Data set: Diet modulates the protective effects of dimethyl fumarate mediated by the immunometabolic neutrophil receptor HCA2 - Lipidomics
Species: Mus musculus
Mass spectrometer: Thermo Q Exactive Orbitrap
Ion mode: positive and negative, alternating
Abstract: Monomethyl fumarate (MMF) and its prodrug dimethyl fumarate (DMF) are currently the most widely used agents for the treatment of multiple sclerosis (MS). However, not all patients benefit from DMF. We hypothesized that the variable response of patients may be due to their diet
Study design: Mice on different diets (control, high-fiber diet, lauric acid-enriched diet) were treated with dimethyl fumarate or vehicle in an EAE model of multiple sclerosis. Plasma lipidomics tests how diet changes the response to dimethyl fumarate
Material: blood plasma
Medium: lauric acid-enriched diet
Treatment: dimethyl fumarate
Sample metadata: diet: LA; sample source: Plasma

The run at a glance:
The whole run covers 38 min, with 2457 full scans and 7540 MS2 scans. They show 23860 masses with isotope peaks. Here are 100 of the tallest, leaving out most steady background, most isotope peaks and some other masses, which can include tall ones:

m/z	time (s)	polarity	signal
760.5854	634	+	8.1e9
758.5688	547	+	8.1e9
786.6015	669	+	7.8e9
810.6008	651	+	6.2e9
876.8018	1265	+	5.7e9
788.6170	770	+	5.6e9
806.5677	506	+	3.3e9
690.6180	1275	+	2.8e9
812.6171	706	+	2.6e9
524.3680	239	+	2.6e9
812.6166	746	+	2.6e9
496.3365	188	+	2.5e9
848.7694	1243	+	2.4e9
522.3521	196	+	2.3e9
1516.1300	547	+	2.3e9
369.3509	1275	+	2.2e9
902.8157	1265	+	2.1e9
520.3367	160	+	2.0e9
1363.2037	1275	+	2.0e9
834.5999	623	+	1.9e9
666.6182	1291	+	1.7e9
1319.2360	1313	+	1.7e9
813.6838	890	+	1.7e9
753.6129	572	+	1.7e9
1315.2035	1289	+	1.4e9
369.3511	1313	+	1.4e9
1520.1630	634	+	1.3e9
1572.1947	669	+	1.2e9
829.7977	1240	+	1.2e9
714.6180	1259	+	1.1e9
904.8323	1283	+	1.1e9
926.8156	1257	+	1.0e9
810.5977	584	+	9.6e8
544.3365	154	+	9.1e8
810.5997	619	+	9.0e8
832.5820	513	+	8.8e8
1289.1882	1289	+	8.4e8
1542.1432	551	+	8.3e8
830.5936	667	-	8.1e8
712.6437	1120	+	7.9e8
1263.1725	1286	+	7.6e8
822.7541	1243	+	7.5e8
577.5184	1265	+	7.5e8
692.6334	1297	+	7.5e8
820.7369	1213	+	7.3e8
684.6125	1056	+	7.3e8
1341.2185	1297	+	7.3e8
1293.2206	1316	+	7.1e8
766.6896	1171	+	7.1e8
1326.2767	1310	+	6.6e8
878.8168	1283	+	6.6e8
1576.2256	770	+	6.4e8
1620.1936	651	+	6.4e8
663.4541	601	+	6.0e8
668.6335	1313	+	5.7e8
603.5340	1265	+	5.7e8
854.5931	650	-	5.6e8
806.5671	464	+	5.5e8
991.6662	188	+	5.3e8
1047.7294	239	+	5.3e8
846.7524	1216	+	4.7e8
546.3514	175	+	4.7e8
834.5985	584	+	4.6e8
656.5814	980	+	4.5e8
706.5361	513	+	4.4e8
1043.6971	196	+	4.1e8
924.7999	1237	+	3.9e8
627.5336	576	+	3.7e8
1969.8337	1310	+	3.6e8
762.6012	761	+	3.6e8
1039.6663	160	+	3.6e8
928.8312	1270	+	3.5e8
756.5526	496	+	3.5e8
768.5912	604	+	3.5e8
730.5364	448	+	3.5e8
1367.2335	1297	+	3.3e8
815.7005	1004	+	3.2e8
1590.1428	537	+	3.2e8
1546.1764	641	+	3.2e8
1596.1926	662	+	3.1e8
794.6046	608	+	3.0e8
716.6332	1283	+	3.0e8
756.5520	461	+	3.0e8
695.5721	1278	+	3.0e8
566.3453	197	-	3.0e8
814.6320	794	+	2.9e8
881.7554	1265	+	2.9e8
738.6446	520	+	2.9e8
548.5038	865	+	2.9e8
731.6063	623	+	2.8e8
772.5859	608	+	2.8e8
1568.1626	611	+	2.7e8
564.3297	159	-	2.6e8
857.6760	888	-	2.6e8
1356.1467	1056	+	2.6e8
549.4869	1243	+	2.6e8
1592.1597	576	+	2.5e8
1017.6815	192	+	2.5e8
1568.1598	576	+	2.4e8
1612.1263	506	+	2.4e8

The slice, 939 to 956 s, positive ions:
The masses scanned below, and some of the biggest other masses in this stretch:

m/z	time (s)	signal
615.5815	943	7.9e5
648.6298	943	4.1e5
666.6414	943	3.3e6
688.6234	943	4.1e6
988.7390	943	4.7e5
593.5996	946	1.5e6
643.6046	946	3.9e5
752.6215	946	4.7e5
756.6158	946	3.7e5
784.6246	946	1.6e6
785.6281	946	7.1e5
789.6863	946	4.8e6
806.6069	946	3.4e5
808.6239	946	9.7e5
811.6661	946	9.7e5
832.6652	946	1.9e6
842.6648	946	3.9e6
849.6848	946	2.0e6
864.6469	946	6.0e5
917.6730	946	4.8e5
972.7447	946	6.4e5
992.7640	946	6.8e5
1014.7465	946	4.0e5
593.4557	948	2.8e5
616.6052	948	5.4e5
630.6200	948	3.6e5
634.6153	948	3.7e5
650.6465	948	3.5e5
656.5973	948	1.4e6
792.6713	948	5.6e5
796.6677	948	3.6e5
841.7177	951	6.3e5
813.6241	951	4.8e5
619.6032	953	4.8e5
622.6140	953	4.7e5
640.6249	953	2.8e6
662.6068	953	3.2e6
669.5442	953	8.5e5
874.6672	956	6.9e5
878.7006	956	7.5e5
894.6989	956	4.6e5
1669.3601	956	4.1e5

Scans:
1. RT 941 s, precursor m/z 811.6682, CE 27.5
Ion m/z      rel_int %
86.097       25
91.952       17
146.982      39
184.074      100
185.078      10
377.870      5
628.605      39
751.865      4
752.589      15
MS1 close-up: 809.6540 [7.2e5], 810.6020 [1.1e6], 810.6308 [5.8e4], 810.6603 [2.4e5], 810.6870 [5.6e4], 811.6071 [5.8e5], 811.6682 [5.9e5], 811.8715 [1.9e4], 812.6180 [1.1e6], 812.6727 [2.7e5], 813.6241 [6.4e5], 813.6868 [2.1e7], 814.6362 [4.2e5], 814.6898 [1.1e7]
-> Best ion formula, uncertain: C45H93N2NaO6P+. This ion alone may not settle the call. The spectrum may be mixed.
Fragment ions: m/z 752.589 C42H84NNaO6P+ | m/z 146.982 C2H5NaO4P+ | m/z 86.097 C5H12N+

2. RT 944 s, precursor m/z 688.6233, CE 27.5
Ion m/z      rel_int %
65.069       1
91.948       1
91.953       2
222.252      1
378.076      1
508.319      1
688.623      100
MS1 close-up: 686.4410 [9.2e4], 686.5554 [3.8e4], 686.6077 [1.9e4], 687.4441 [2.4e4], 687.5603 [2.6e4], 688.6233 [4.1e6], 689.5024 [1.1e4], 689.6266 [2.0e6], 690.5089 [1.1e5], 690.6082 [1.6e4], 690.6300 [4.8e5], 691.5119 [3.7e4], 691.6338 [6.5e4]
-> The ion is C42H83NNaO4+. This ion alone may not settle the call.

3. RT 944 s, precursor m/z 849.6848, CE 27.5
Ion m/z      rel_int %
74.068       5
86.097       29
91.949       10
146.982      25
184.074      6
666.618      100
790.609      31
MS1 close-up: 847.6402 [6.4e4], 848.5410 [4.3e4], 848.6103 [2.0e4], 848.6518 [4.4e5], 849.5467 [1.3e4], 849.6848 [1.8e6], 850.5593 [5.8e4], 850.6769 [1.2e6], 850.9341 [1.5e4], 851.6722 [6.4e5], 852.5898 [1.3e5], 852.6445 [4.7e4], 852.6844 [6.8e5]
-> Probably SM 43:2;O2, C48H95N2O6P, as [M+Na]+. This scan alone may not settle the call.
Fragment ions: m/z 790.609 C45H86NNaO6P+ | m/z 146.982 C2H5NaO4P+ | m/z 86.097 C5H12N+

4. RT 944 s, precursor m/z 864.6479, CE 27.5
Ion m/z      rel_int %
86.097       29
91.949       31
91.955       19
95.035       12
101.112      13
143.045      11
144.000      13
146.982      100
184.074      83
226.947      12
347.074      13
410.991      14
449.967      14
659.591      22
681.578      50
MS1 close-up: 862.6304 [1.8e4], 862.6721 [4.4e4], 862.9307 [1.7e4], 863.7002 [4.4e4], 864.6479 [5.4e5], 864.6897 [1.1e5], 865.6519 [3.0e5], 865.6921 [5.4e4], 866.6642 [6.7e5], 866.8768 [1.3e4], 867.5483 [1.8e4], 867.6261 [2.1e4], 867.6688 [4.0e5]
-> Probably PC 40:2, C48H92NO8P, as [M+Na]+. This ion alone may not settle the call.
Fragment ions: m/z 146.982 C2H5NaO4P+ | m/z 95.035 C2H7O4+ | m/z 86.097 C5H12N+

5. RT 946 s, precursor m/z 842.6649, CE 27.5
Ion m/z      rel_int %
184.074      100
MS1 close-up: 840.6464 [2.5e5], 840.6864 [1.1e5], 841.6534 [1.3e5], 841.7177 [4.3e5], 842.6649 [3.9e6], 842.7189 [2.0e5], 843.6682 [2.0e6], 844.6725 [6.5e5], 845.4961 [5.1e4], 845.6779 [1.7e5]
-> Comes out with scan 4, and together they fit one molecule, C48H92NO8P, as [M+Na]+ there and [M+H]+ here. [M+H]+ of PC 40:2, C48H92NO8P (rule-based lipid annotation).
Fragment ions: m/z 184.074 C5H15NO4P+

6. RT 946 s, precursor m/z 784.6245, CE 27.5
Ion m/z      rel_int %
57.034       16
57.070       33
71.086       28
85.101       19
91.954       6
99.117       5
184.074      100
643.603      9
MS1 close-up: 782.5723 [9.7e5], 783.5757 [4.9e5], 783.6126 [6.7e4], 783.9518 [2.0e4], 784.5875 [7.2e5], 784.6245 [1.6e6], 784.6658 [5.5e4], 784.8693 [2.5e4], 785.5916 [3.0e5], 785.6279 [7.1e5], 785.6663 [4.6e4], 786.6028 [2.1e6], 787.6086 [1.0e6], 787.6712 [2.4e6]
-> By mass alone: 85.101 C6H13+, 71.086 C5H11+, 57.070 C4H9+, 57.034 C3H5O+.

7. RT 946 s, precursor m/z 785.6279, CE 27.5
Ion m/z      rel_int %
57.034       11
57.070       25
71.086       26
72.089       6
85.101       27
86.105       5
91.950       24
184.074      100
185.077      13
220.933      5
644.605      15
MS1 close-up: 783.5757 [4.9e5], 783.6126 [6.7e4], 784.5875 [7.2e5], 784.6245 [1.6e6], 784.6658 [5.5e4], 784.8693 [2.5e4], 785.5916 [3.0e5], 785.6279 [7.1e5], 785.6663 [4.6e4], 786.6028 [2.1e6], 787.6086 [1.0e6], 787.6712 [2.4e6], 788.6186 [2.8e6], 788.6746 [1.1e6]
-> By mass alone: 85.101 C6H13+, 71.086 C5H11+, 57.070 C4H9+, 57.034 C3H5O+.

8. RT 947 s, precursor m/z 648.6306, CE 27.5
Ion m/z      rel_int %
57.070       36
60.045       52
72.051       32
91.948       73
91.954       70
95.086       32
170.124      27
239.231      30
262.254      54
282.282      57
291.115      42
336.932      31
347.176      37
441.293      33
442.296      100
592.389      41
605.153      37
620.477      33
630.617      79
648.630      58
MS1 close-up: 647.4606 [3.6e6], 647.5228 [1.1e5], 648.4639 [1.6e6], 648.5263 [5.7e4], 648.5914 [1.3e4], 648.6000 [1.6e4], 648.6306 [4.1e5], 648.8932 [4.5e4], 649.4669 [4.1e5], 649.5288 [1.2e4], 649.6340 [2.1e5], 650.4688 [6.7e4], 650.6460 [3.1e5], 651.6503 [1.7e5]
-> Best ion formula, uncertain: C42H82NO3+. This scan alone may not settle the call. The spectrum may be mixed.

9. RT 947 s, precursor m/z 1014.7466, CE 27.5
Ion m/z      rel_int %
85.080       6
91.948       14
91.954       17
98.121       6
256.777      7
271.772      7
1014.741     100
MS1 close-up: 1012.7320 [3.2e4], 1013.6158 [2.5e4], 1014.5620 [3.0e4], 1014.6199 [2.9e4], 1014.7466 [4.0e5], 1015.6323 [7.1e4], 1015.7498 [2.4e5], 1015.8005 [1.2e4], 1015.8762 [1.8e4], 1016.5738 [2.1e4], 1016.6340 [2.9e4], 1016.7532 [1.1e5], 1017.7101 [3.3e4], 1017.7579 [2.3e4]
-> Best ion formula, uncertain: C54H105NNaO14+. This ion alone may not settle the call.

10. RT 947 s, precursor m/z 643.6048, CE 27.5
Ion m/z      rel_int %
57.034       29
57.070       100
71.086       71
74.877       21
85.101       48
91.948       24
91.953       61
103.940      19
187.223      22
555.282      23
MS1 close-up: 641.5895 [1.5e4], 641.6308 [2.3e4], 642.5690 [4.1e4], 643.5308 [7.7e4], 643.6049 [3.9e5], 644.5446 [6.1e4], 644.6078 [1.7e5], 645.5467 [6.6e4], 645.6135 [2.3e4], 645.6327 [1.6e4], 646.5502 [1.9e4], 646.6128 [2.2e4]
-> By mass alone: 85.101 C6H13+, 71.086 C5H11+, 57.070 C4H9+, 57.034 C3H5O+.

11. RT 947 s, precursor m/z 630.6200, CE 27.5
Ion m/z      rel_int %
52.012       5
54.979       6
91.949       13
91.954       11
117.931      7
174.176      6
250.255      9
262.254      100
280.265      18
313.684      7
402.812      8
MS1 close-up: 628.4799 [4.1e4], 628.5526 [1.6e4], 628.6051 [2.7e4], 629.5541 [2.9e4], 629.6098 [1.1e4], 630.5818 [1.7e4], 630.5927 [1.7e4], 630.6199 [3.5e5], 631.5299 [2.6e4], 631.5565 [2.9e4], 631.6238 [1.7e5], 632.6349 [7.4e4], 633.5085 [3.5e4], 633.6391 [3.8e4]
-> Tentatively the lipid Cer 42:2;O2 (C42H81NO3, [M+H-H2O]+). This scan alone may not settle the call.
Fragment ions: m/z 280.265 C18H34NO+ | m/z 262.254 C18H32N+ | m/z 250.255 C17H32N+

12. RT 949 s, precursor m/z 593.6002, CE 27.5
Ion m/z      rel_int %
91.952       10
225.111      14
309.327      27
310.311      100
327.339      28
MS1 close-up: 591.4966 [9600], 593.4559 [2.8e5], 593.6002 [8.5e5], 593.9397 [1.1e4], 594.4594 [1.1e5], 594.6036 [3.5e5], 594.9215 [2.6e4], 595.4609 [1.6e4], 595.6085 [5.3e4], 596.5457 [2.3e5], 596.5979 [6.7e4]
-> [M+H]+ of C38H76N2O2; probably CCCCCCCCCCCCCCCCCC(=O)NCCNC(=O)CCCCCCCCCCCCCCCCC or a near isomer. Likely class: Fatty Acyls.
Fragment ions: m/z 327.339 C20H43N2O+ | m/z 310.311 C20H40NO+ | m/z 309.327 C20H41N2+

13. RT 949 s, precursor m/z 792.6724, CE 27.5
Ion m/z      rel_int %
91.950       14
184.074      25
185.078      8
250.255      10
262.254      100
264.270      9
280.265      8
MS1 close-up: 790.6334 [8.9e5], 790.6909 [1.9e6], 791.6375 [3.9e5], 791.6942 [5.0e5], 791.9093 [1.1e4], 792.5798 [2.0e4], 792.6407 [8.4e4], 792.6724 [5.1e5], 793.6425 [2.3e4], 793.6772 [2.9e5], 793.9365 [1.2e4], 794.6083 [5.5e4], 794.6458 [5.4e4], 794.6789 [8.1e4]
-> Probably HexCer 42:2;O2, C48H91NO8, as [M+H-H2O]+.
Fragment ions: m/z 280.265 C18H34NO+ | m/z 264.270 C18H34N+ | m/z 262.254 C18H32N+ | m/z 250.255 C17H32N+

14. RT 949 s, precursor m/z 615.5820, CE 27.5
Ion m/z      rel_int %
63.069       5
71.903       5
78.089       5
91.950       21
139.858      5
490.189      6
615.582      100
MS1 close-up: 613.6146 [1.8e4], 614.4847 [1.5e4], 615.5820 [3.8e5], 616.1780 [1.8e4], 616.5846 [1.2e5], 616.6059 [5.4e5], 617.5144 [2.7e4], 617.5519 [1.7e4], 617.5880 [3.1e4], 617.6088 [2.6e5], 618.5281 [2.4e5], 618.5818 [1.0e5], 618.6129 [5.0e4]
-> Appears at about the same time as scan 12, and together they fit one molecule, C38H76N2O2, as [M+H]+ there and [M+Na]+ here. That would make the ion C38H76N2NaO2+.

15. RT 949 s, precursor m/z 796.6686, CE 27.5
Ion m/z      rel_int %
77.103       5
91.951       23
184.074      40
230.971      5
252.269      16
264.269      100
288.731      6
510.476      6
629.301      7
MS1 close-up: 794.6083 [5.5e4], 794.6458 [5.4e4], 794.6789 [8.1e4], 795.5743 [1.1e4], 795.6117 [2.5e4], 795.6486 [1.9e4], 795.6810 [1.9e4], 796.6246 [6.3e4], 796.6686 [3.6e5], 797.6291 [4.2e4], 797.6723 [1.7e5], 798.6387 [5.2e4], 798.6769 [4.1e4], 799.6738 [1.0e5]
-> [M+H]+ of HexCer 18:1;O2/23:1, C47H89NO8 (rule-based lipid annotation). Double-bond positions are not determined.
Fragment ions: m/z 264.269 C18H34N+ | m/z 252.269 C17H34N+

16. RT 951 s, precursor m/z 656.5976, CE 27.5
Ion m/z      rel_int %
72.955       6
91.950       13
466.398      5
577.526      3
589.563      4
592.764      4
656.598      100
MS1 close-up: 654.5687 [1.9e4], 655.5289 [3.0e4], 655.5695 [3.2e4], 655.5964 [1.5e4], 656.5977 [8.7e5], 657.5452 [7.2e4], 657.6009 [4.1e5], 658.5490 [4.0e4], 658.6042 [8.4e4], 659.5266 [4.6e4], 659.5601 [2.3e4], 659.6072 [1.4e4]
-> Reads as inorganic or metal-containing ion.

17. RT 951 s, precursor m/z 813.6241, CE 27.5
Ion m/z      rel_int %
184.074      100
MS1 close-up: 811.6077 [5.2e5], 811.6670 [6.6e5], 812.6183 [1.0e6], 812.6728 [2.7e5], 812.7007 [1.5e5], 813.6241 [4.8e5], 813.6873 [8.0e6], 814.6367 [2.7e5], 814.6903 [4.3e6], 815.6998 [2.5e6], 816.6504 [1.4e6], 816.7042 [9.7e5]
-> Tentatively the lipid PC 38:3 (C46H86NO8P, [M+H]+). What was isolated is the M+1 isotope of that ion. The spectrum may be mixed.

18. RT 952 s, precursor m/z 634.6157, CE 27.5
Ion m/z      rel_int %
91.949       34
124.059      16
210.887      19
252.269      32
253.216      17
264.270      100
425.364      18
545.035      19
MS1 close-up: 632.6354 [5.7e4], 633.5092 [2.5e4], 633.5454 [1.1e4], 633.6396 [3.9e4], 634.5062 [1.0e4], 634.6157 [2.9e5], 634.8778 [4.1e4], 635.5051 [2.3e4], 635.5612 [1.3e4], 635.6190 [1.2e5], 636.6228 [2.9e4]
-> Best ion formula, uncertain: C41H80NO3+. This ion alone may not settle the call.
Fragment ions: m/z 264.270 C18H34N+ | m/z 253.216 C16H29O2+ | m/z 252.269 C17H34N+

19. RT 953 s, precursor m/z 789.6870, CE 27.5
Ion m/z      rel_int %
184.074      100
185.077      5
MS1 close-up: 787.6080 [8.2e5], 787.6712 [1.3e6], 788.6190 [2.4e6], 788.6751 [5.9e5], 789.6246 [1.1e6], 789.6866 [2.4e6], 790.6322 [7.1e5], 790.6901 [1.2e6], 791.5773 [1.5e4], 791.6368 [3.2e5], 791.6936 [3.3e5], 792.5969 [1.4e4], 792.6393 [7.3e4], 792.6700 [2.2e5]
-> Fragments are those of a sphingomyelin. Mass fits SM 40:0;O2, C45H93N2O6P, as [M+H]+. Only the total of carbons and double bonds is known.
Fragment ions: m/z 184.074 C5H15NO4P+

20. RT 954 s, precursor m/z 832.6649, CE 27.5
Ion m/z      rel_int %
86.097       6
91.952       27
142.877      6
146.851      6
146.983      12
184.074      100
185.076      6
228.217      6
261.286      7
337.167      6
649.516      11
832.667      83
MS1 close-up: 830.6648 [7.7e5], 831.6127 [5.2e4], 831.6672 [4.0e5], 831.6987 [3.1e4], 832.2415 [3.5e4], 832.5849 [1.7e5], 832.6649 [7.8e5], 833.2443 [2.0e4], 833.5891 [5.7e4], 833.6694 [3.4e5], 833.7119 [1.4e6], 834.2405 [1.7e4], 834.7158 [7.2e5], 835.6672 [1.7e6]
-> Probably PC 39:1, C47H92NO8P, as [M+H]+. What was isolated is the M+2 isotope of that ion.

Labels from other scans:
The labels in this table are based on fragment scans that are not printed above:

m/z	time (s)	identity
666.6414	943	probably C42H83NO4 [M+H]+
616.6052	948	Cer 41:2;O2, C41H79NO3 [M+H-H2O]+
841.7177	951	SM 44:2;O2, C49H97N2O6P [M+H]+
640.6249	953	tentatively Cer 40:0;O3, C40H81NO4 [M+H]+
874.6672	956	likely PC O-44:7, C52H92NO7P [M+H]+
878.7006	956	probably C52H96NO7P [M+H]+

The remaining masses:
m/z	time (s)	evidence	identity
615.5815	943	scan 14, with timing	probably [M+Na]+ of the molecule that gives 593.5996 (C38H76N2O2), usually a lab contaminant
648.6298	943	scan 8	tentatively C42H82NO3+ (the spectrum may be mixed)
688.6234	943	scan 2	probably C42H83NNaO4+
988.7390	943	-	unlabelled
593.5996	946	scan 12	likely CCCCCCCCCCCCCCCCCC(=O)NCCNC(=O)CCCCCCCCCCCCCCCCC or an isomer, C38H76N2O2 [M+H]+, usually a lab contaminant
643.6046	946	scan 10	unlabelled
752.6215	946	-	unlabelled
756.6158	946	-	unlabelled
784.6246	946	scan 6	unlabelled
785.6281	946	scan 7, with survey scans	probably an isotope peak of 784.6246
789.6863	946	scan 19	SM 40:0;O2, C45H93N2O6P [M+H]+
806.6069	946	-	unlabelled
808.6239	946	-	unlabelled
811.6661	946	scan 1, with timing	probably [M+Na]+ of the molecule that gives 789.6863 (SM 40:0;O2)
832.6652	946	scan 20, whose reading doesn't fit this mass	unlabelled
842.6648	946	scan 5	PC 40:2, C48H92NO8P [M+H]+
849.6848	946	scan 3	likely SM 43:2;O2, C48H95N2O6P [M+Na]+
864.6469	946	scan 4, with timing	probably [M+Na]+ of the molecule that gives 842.6648 (PC 40:2)
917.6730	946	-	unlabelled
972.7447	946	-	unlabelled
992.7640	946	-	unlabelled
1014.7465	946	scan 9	tentatively C54H105NNaO14+
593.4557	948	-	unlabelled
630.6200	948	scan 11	tentatively Cer 42:2;O2, C42H81NO3 [M+H-H2O]+
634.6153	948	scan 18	tentatively C41H80NO3+
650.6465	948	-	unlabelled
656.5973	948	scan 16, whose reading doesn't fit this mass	unlabelled
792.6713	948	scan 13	likely HexCer 42:2;O2, C48H91NO8 [M+H-H2O]+
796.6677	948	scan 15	HexCer 18:1;O2/23:1, C47H89NO8 [M+H]+
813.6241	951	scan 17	perhaps an isotope peak of C46H87NO8P+
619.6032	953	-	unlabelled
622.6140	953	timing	probably [M+H-H2O]+ of the molecule that gives 640.6249 (tentatively Cer 40:0;O3)
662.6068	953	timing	probably [M+Na]+ of the molecule that gives 640.6249 (tentatively Cer 40:0;O3)
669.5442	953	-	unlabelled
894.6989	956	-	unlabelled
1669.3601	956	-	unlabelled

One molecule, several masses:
- At 946 s, 2 masses probably come from one molecule, SM 40:0;O2 (C45H93N2O6P): 789.6863 [M+H]+ and 811.6661 [M+Na]+.
- At 946 s, 2 masses probably come from one molecule, PC 40:2 (C48H92NO8P): 842.6648 [M+H]+ and 864.6469 [M+Na]+.
- At 946 s, 2 masses probably come from one molecule, likely CCCCCCCCCCCCCCCCCC(=O)NCCNC(=O)CCCCCCCCCCCCCCCCC or an isomer (C38H76N2O2), usually a lab contaminant: 593.5996 [M+H]+ and 615.5815 [M+Na]+.
- At 953 s, 3 masses probably come from one molecule, tentatively Cer 40:0;O3 (C40H81NO4): 640.6249 [M+H]+, 662.6068 [M+Na]+ and 622.6140 [M+H-H2O]+.